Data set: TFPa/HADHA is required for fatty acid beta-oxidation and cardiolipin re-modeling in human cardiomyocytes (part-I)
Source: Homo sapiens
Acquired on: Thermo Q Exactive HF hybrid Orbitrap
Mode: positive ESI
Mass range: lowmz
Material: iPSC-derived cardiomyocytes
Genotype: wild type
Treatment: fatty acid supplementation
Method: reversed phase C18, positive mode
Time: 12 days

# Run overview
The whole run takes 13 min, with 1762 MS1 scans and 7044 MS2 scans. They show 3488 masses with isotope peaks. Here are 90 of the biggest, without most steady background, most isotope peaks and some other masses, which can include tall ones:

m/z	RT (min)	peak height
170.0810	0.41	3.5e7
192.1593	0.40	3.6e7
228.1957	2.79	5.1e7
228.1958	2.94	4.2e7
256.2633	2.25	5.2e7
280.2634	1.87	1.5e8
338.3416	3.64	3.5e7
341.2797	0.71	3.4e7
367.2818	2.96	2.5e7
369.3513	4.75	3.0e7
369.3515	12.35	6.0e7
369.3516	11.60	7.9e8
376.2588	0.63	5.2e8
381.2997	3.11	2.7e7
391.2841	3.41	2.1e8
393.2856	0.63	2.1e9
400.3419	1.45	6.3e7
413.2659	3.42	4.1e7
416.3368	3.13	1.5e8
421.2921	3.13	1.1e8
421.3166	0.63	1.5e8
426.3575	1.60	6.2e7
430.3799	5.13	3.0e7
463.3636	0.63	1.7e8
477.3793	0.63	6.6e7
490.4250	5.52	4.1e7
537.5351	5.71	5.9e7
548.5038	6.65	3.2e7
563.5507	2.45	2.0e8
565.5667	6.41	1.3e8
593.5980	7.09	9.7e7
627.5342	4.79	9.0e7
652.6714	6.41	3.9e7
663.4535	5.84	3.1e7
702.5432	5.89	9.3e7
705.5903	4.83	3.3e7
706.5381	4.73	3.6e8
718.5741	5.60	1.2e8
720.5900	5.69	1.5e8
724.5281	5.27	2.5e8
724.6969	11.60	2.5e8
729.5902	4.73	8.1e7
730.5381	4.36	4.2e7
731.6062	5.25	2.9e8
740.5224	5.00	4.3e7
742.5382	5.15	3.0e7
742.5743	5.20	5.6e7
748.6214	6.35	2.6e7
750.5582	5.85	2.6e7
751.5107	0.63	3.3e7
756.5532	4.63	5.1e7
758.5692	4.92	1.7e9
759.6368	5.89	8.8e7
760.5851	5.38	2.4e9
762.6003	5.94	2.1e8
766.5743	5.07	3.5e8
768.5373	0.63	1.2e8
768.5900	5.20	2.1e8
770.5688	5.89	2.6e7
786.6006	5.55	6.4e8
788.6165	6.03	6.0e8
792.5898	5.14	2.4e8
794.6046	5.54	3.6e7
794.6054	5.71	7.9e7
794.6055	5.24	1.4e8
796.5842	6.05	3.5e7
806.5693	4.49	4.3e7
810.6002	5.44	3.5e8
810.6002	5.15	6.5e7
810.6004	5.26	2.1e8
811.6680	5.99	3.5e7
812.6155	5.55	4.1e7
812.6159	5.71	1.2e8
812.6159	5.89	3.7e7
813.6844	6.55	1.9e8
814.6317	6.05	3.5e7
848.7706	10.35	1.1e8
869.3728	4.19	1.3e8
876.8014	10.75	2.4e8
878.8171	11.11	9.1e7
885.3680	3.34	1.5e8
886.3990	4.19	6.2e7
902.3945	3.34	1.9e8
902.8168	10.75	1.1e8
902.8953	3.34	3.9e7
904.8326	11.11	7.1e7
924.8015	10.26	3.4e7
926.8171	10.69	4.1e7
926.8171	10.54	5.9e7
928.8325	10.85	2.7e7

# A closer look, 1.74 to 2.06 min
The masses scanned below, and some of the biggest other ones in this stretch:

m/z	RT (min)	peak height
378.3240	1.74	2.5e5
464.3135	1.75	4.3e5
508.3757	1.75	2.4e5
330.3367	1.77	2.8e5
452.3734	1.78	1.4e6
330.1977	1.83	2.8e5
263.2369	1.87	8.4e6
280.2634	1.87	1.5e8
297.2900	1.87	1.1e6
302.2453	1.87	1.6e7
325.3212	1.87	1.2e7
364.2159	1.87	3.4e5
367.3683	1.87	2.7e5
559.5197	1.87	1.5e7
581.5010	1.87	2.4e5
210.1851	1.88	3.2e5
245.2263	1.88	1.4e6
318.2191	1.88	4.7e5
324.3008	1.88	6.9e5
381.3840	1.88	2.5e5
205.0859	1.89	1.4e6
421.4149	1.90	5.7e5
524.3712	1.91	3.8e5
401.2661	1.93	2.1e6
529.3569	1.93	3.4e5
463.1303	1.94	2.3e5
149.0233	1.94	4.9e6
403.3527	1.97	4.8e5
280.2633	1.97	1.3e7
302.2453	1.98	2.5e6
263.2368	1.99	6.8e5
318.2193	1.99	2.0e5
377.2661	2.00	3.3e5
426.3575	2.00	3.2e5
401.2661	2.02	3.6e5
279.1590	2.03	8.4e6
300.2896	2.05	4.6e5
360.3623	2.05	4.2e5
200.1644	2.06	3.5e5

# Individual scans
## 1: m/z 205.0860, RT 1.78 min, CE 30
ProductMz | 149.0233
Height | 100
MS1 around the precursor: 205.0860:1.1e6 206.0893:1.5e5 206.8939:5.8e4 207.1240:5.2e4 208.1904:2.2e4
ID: Composition C12H13O3+; not identified further. Confidence 0.98.
Annotated peaks:
  m/z 149.0233 C8H5O3+ (C4H8 lost)

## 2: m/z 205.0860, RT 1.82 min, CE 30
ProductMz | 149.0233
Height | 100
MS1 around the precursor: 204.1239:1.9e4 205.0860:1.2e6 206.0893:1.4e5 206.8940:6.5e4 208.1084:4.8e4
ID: Composition C12H13O3+; not identified further. Confidence 0.99.
Annotated peaks:
  m/z 149.0233 C8H5O3+ (C4H8 lost)

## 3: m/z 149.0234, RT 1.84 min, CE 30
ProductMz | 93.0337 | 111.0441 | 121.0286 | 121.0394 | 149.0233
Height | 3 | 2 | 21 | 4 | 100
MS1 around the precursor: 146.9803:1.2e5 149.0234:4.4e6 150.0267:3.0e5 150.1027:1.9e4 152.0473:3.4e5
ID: Composition C8H5O3+; not identified further. Confidence 1.00.
Annotated peaks:
  m/z 93.0337 C6H5O+ (C2O2 lost)
  m/z 121.0286 C7H5O2+ (CO lost)
  m/z 149.0233 precursor

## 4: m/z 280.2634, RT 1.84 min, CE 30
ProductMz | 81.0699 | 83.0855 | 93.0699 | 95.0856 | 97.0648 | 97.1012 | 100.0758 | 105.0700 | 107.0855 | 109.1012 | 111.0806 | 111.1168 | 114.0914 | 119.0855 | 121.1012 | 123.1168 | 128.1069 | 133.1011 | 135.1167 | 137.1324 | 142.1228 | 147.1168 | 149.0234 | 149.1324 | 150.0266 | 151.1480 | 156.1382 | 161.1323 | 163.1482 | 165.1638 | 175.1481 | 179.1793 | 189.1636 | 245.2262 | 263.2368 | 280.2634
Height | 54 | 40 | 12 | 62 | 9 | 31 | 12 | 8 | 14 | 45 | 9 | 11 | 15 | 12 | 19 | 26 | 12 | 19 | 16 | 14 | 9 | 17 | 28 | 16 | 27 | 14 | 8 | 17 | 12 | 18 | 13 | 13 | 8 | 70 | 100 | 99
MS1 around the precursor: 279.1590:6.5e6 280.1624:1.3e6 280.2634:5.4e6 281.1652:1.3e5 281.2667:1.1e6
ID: Composition C18H34NO+; not identified further. Confidence 1.00. Likely class: Fatty Acyls.
Annotated peaks:
  m/z 81.0699 C6H9+
  m/z 83.0855 C6H11+
  m/z 93.0699 C7H9+
  m/z 95.0856 C7H11+
  m/z 97.0648 C6H9O+
  m/z 97.1012 C7H13+
  m/z 100.0758 C5H10NO+
  m/z 105.0700 C8H9+
  m/z 107.0855 C8H11+
  m/z 109.1012 C8H13+
  m/z 111.0806 C7H11O+
  m/z 111.1168 C8H15+
  m/z 114.0914 C6H12NO+
  m/z 119.0855 C9H11+
  m/z 121.1012 C9H13+
  m/z 123.1168 C9H15+
  m/z 128.1069 C7H14NO+
  m/z 133.1011 C10H13+
  m/z 135.1167 C10H15+
  m/z 137.1324 C10H17+
  m/z 142.1228 C8H16NO+
  m/z 147.1168 C11H15+
  m/z 149.1324 C11H17+
  m/z 151.1480 C11H19+
  m/z 156.1382 C9H18NO+
  m/z 163.1482 C12H19+
  m/z 165.1638 C12H21+
  m/z 179.1793 C13H23+
  m/z 245.2262 C18H29+ (H2O + NH3 lost)
  m/z 263.2368 C18H31O+ (NH3 lost)
  m/z 280.2634 precursor

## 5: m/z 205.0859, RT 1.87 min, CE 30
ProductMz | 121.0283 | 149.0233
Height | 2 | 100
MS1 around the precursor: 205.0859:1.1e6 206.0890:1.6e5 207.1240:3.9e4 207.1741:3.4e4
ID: Composition C12H13O3+; not identified further. Confidence 0.99.
Annotated peaks:
  m/z 149.0233 C8H5O3+ (C4H8 lost)

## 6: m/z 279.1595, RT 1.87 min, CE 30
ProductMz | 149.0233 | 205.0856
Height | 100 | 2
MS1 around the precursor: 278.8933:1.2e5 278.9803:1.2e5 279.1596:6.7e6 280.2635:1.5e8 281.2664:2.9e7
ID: Composition C16H23O4+; not identified further. Confidence 0.92. Likely class: Benzene and substituted derivatives.
Annotated peaks:
  m/z 149.0233 C8H5O3+
Possible structures for C16H22O4 [M+H]+ (probability):
  0.44 Dibutyl phthalate, CCCCOC(=O)c1ccccc1C(=O)OCCCC
  0.04 Diisobutyl phthalate, CC(C)COC(=O)c1ccccc1C(=O)OCC(C)C
  0.04 Octyl hydrogen phthalate, CCCCCCCCOC(=O)c1ccccc1C(=O)O
  0.48 not listed

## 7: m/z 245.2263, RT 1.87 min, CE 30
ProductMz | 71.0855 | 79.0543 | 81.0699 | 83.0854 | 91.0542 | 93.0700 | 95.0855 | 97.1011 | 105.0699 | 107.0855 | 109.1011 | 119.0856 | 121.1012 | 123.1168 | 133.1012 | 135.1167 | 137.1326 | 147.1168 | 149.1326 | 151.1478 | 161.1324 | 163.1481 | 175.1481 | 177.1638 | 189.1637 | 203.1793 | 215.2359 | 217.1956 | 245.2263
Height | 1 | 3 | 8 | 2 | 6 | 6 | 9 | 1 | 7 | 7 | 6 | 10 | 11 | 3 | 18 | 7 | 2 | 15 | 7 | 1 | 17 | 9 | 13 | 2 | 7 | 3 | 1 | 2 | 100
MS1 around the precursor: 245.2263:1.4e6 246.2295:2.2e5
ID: Elutes with scan 4, whose fragments include this mass, so it may be a piece formed before the scan. Without that clue: Composition C18H29+; not identified further. May be an in-source fragment. Confidence 1.00.
Annotated peaks:
  m/z 71.0855 C5H11+
  m/z 79.0543 C6H7+
  m/z 81.0699 C6H9+
  m/z 83.0854 C6H11+
  m/z 91.0542 C7H7+
  m/z 93.0700 C7H9+
  m/z 95.0855 C7H11+
  m/z 97.1011 C7H13+
  m/z 105.0699 C8H9+
  m/z 107.0855 C8H11+
  m/z 109.1011 C8H13+
  m/z 119.0856 C9H11+
  m/z 121.1012 C9H13+
  m/z 123.1168 C9H15+
  m/z 133.1012 C10H13+
  m/z 135.1167 C10H15+
  m/z 137.1326 C10H17+
  m/z 147.1168 C11H15+ (C7H14 lost)
  m/z 149.1326 C11H17+ (C7H12 lost)
  m/z 151.1478 C11H19+ (C7H10 lost)
  m/z 161.1324 C12H17+ (C6H12 lost)
  m/z 163.1481 C12H19+ (C6H10 lost)
  m/z 175.1481 C13H19+ (C5H10 lost)
  m/z 177.1638 C13H21+ (C5H8 lost)
  m/z 189.1637 C14H21+ (C4H8 lost)
  m/z 203.1793 C15H23+ (C3H6 lost)
  m/z 217.1956 C16H25+ (C2H4 lost)
  m/z 245.2263 precursor

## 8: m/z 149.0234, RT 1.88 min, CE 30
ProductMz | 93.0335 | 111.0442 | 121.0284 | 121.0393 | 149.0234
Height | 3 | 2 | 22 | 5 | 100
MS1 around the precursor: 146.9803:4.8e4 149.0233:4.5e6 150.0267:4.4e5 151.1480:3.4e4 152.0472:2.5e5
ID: Composition C8H5O3+; not identified further. Confidence 1.00.
Annotated peaks:
  m/z 93.0335 C6H5O+ (C2O2 lost)
  m/z 121.0284 C7H5O2+ (CO lost)
  m/z 149.0234 precursor

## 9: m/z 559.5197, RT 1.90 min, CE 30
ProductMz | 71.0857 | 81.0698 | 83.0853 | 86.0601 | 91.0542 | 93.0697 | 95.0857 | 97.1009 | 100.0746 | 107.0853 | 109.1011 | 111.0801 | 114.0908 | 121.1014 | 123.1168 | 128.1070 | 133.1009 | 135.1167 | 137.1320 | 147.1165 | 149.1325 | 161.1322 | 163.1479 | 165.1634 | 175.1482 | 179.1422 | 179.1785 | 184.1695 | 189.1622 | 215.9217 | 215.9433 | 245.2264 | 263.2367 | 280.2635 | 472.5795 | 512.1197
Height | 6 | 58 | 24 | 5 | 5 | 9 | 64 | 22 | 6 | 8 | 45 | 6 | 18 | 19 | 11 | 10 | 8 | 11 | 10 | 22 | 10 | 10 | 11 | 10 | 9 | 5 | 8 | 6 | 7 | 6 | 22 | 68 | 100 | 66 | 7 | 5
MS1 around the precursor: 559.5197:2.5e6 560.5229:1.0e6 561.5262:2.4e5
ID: Comes out with scan 4, and together they fit one molecule, C18H33NO, as [M+H]+ there and [2M+H]+ here. So this ion is probably C36H67N2O2+.
Annotated peaks:
  m/z 71.0857 C5H11+
  m/z 81.0698 C6H9+
  m/z 83.0853 C6H11+
  m/z 86.0601 C4H8NO+
  m/z 91.0542 C7H7+
  m/z 93.0697 C7H9+
  m/z 95.0857 C7H11+
  m/z 97.1009 C7H13+
  m/z 107.0853 C8H11+
  m/z 109.1011 C8H13+
  m/z 111.0801 C7H11O+
  m/z 114.0908 C6H12NO+
  m/z 121.1014 C9H13+
  m/z 123.1168 C9H15+
  m/z 128.1070 C7H14NO+
  m/z 133.1009 C10H13+
  m/z 135.1167 C10H15+
  m/z 137.1320 C10H17+
  m/z 147.1165 C11H15+
  m/z 149.1325 C11H17+
  m/z 161.1322 C12H17+
  m/z 163.1479 C12H19+
  m/z 165.1634 C12H21+
  m/z 175.1482 C13H19+
  m/z 179.1422 C12H19O+
  m/z 179.1785 C13H23+
  m/z 184.1695 C11H22NO+
  m/z 245.2264 C18H29+
  m/z 263.2367 C18H31O+
  m/z 280.2635 C18H34NO+

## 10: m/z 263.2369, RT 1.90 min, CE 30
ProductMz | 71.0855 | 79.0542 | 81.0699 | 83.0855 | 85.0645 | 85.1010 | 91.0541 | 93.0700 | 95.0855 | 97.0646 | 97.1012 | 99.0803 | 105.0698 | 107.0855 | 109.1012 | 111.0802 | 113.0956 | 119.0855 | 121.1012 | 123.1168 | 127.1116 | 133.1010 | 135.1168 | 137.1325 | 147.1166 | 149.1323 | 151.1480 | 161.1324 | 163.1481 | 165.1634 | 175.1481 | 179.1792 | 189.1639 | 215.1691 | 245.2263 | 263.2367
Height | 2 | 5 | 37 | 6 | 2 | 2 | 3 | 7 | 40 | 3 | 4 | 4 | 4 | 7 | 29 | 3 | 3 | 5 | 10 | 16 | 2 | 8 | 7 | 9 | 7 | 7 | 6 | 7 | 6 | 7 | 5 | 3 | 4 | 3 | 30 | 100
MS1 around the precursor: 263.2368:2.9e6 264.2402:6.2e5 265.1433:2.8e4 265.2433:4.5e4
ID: Elutes with scan 4, and together they fit one molecule, C18H33NO, as [M+H]+ there and [M+H-NH3]+ here. The ion is then C18H31O+.
Annotated peaks:
  m/z 71.0855 C5H11+
  m/z 79.0542 C6H7+
  m/z 81.0699 C6H9+
  m/z 83.0855 C6H11+
  m/z 85.0645 C5H9O+
  m/z 85.1010 C6H13+
  m/z 91.0541 C7H7+
  m/z 93.0700 C7H9+
  m/z 95.0855 C7H11+
  m/z 97.0646 C6H9O+
  m/z 97.1012 C7H13+
  m/z 99.0803 C6H11O+
  m/z 105.0698 C8H9+
  m/z 107.0855 C8H11+
  m/z 109.1012 C8H13+
  m/z 111.0802 C7H11O+
  m/z 113.0956 C7H13O+
  m/z 119.0855 C9H11+
  m/z 121.1012 C9H13+
  m/z 123.1168 C9H15+
  m/z 127.1116 C8H15O+
  m/z 133.1010 C10H13+
  m/z 135.1168 C10H15+
  m/z 137.1325 C10H17+
  m/z 147.1166 C11H15+
  m/z 149.1323 C11H17+
  m/z 151.1480 C11H19+
  m/z 161.1324 C12H17+
  m/z 163.1481 C12H19+
  m/z 165.1634 C12H21+ (C6H10O lost)
  m/z 175.1481 C13H19+ (C5H12O lost)
  m/z 179.1792 C13H23+ (C5H8O lost)
  m/z 189.1639 C14H21+ (C4H10O lost)
  m/z 245.2263 C18H29+ (H2O lost)
  m/z 263.2367 precursor

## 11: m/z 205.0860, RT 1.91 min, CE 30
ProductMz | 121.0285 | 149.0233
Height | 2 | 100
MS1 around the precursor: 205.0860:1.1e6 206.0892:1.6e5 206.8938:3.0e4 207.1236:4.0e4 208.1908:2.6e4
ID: Composition C12H13O3+; not identified further. Confidence 0.99.
Annotated peaks:
  m/z 149.0233 C8H5O3+ (C4H8 lost)

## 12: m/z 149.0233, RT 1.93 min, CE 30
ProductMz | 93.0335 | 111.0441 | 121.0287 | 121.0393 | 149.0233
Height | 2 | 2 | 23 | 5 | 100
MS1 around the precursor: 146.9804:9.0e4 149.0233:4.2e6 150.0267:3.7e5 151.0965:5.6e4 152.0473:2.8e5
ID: Composition C8H5O3+; not identified further. Confidence 1.00.
Annotated peaks:
  m/z 93.0335 C6H5O+ (C2O2 lost)
  m/z 121.0287 C7H5O2+ (CO lost)
  m/z 149.0233 precursor

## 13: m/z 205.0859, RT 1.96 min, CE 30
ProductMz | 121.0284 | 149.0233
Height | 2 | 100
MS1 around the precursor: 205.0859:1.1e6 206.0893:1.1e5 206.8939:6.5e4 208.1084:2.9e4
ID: Composition C12H13O3+; not identified further. Confidence 0.99.
Annotated peaks:
  m/z 149.0233 C8H5O3+ (C4H8 lost)

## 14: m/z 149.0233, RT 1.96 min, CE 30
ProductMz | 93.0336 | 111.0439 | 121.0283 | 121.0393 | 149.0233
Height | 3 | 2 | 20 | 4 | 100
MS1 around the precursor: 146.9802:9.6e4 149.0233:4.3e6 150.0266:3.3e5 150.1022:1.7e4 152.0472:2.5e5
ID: Composition C8H5O3+; not identified further. Confidence 1.00.
Annotated peaks:
  m/z 93.0336 C6H5O+ (C2O2 lost)
  m/z 121.0283 C7H5O2+ (CO lost)
  m/z 149.0233 precursor

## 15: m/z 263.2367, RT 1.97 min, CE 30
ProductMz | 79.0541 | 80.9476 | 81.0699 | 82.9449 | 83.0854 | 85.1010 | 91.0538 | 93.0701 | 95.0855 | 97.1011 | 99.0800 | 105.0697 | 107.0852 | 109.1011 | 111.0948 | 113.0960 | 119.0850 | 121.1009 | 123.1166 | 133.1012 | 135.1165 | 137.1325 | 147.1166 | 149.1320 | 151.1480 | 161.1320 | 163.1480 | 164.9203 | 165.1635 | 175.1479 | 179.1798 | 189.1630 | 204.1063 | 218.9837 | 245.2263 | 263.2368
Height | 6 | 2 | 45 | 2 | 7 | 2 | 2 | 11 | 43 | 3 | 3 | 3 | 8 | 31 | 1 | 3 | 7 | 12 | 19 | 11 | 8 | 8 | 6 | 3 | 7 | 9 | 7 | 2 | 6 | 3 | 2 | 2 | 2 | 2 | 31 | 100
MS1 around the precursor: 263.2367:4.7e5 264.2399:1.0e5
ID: Composition C18H31O+; not identified further. Confidence 1.00. Likely class: Fatty Acyls.
Annotated peaks:
  m/z 79.0541 C6H7+
  m/z 81.0699 C6H9+
  m/z 83.0854 C6H11+
  m/z 85.1010 C6H13+
  m/z 91.0538 C7H7+
  m/z 93.0701 C7H9+
  m/z 95.0855 C7H11+
  m/z 97.1011 C7H13+
  m/z 99.0800 C6H11O+
  m/z 105.0697 C8H9+
  m/z 107.0852 C8H11+
  m/z 109.1011 C8H13+
  m/z 113.0960 C7H13O+
  m/z 119.0850 C9H11+
  m/z 121.1009 C9H13+
  m/z 123.1166 C9H15+
  m/z 133.1012 C10H13+
  m/z 135.1165 C10H15+
  m/z 137.1325 C10H17+
  m/z 147.1166 C11H15+
  m/z 149.1320 C11H17+
  m/z 151.1480 C11H19+
  m/z 161.1320 C12H17+
  m/z 163.1480 C12H19+
  m/z 165.1635 C12H21+ (C6H10O lost)
  m/z 175.1479 C13H19+ (C5H12O lost)
  m/z 179.1798 C13H23+ (C5H8O lost)
  m/z 245.2263 C18H29+ (H2O lost)
  m/z 263.2368 precursor

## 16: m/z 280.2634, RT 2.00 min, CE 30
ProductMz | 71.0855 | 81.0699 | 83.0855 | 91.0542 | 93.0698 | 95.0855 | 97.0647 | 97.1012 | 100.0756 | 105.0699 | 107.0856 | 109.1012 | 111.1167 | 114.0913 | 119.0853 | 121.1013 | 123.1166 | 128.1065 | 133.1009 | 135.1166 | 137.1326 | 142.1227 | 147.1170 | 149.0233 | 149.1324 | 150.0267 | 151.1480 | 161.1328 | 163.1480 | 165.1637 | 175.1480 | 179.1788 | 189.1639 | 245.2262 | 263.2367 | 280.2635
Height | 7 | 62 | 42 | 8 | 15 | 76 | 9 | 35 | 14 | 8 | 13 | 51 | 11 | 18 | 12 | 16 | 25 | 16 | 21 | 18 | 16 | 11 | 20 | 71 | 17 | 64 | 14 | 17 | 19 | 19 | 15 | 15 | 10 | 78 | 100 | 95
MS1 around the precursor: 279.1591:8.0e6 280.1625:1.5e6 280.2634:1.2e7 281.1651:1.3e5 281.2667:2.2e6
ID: Composition C18H34NO+; not identified further. Confidence 1.00. Likely class: Fatty Acyls.
Annotated peaks:
  m/z 71.0855 C5H11+
  m/z 81.0699 C6H9+
  m/z 83.0855 C6H11+
  m/z 91.0542 C7H7+
  m/z 93.0698 C7H9+
  m/z 95.0855 C7H11+
  m/z 97.0647 C6H9O+
  m/z 97.1012 C7H13+
  m/z 100.0756 C5H10NO+
  m/z 105.0699 C8H9+
  m/z 107.0856 C8H11+
  m/z 109.1012 C8H13+
  m/z 111.1167 C8H15+
  m/z 114.0913 C6H12NO+
  m/z 119.0853 C9H11+
  m/z 121.1013 C9H13+
  m/z 123.1166 C9H15+
  m/z 128.1065 C7H14NO+
  m/z 133.1009 C10H13+
  m/z 135.1166 C10H15+
  m/z 137.1326 C10H17+
  m/z 142.1227 C8H16NO+
  m/z 147.1170 C11H15+
  m/z 149.1324 C11H17+
  m/z 151.1480 C11H19+
  m/z 163.1480 C12H19+
  m/z 165.1637 C12H21+
  m/z 179.1788 C13H23+
  m/z 245.2262 C18H29+ (H2O + NH3 lost)
  m/z 263.2367 C18H31O+ (NH3 lost)
  m/z 280.2635 precursor

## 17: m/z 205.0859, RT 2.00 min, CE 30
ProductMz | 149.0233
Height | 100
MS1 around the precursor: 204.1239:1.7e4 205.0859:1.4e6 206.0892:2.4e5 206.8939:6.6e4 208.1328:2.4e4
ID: Composition C12H13O3+; not identified further. Confidence 0.99.
Annotated peaks:
  m/z 149.0233 C8H5O3+ (C4H8 lost)

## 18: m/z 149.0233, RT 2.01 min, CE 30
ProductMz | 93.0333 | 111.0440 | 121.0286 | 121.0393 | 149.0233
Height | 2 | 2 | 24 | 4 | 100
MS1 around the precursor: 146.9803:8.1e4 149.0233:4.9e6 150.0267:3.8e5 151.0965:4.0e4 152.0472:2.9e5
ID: Composition C8H5O3+; not identified further. Confidence 1.00.
Annotated peaks:
  m/z 93.0333 C6H5O+ (C2O2 lost)
  m/z 121.0286 C7H5O2+ (CO lost)
  m/z 149.0233 precursor

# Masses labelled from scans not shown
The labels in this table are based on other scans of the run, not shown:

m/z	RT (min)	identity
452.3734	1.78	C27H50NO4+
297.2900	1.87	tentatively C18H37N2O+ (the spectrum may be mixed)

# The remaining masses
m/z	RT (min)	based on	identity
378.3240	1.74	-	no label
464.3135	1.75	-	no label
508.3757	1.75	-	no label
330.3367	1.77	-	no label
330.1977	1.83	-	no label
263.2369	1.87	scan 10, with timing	probably [M+H-NH3]+ of the molecule that gives 280.2634 (C18H33NO)
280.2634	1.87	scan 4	C18H34NO+, which with 302.2453, 318.2191, 559.5197, 581.5010, 263.2369 and 245.2263 fits [M+H]+ of C18H33NO
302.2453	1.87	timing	probably [M+Na]+ of the molecule that gives 280.2634 (C18H33NO)
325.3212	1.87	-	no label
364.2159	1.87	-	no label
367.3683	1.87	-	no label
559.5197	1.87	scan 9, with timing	probably [2M+H]+ of the molecule that gives 280.2634 (C18H33NO)
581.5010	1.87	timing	probably [2M+Na]+ of the molecule that gives 280.2634 (C18H33NO)
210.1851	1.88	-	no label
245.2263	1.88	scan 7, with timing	C18H29+, probably an in-source fragment of the molecule that gives 280.2634 (C18H33NO)
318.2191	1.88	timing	probably [M+K]+ of the molecule that gives 280.2634 (C18H33NO)
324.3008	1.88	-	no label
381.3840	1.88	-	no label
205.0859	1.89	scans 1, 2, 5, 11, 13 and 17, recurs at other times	C12H13O3+ (perhaps background, or a peak's tail)
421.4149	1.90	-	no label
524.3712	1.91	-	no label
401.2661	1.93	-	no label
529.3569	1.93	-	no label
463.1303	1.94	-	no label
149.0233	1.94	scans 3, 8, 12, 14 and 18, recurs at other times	C8H5O3+ (perhaps background, or a peak's tail)
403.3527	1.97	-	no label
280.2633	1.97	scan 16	C18H34NO+, which with 302.2453, 318.2193 and 263.2368 fits [M+H]+ of C18H33NO
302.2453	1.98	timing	probably [M+Na]+ of the molecule that gives 280.2633 (C18H33NO)
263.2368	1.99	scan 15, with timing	probably [M+H-NH3]+ of the molecule that gives 280.2633 (C18H33NO)
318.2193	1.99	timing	probably [M+K]+ of the molecule that gives 280.2633 (C18H33NO)
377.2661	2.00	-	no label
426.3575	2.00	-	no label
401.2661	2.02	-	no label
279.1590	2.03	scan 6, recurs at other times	C16H23O4+ (perhaps background, or a peak's tail)
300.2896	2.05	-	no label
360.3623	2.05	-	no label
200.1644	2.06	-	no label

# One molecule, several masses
- At 1.87 min, 7 masses probably come from one molecule, C18H33NO: 280.2634 [M+H]+, 302.2453 [M+Na]+, 318.2191 [M+K]+, 559.5197 [2M+H]+, 581.5010 [2M+Na]+, 263.2369 [M+H-NH3]+ and 245.2263 fragment.
- At 1.97 min, 4 masses probably come from one molecule, C18H33NO: 280.2633 [M+H]+, 302.2453 [M+Na]+, 318.2193 [M+K]+ and 263.2368 [M+H-NH3]+.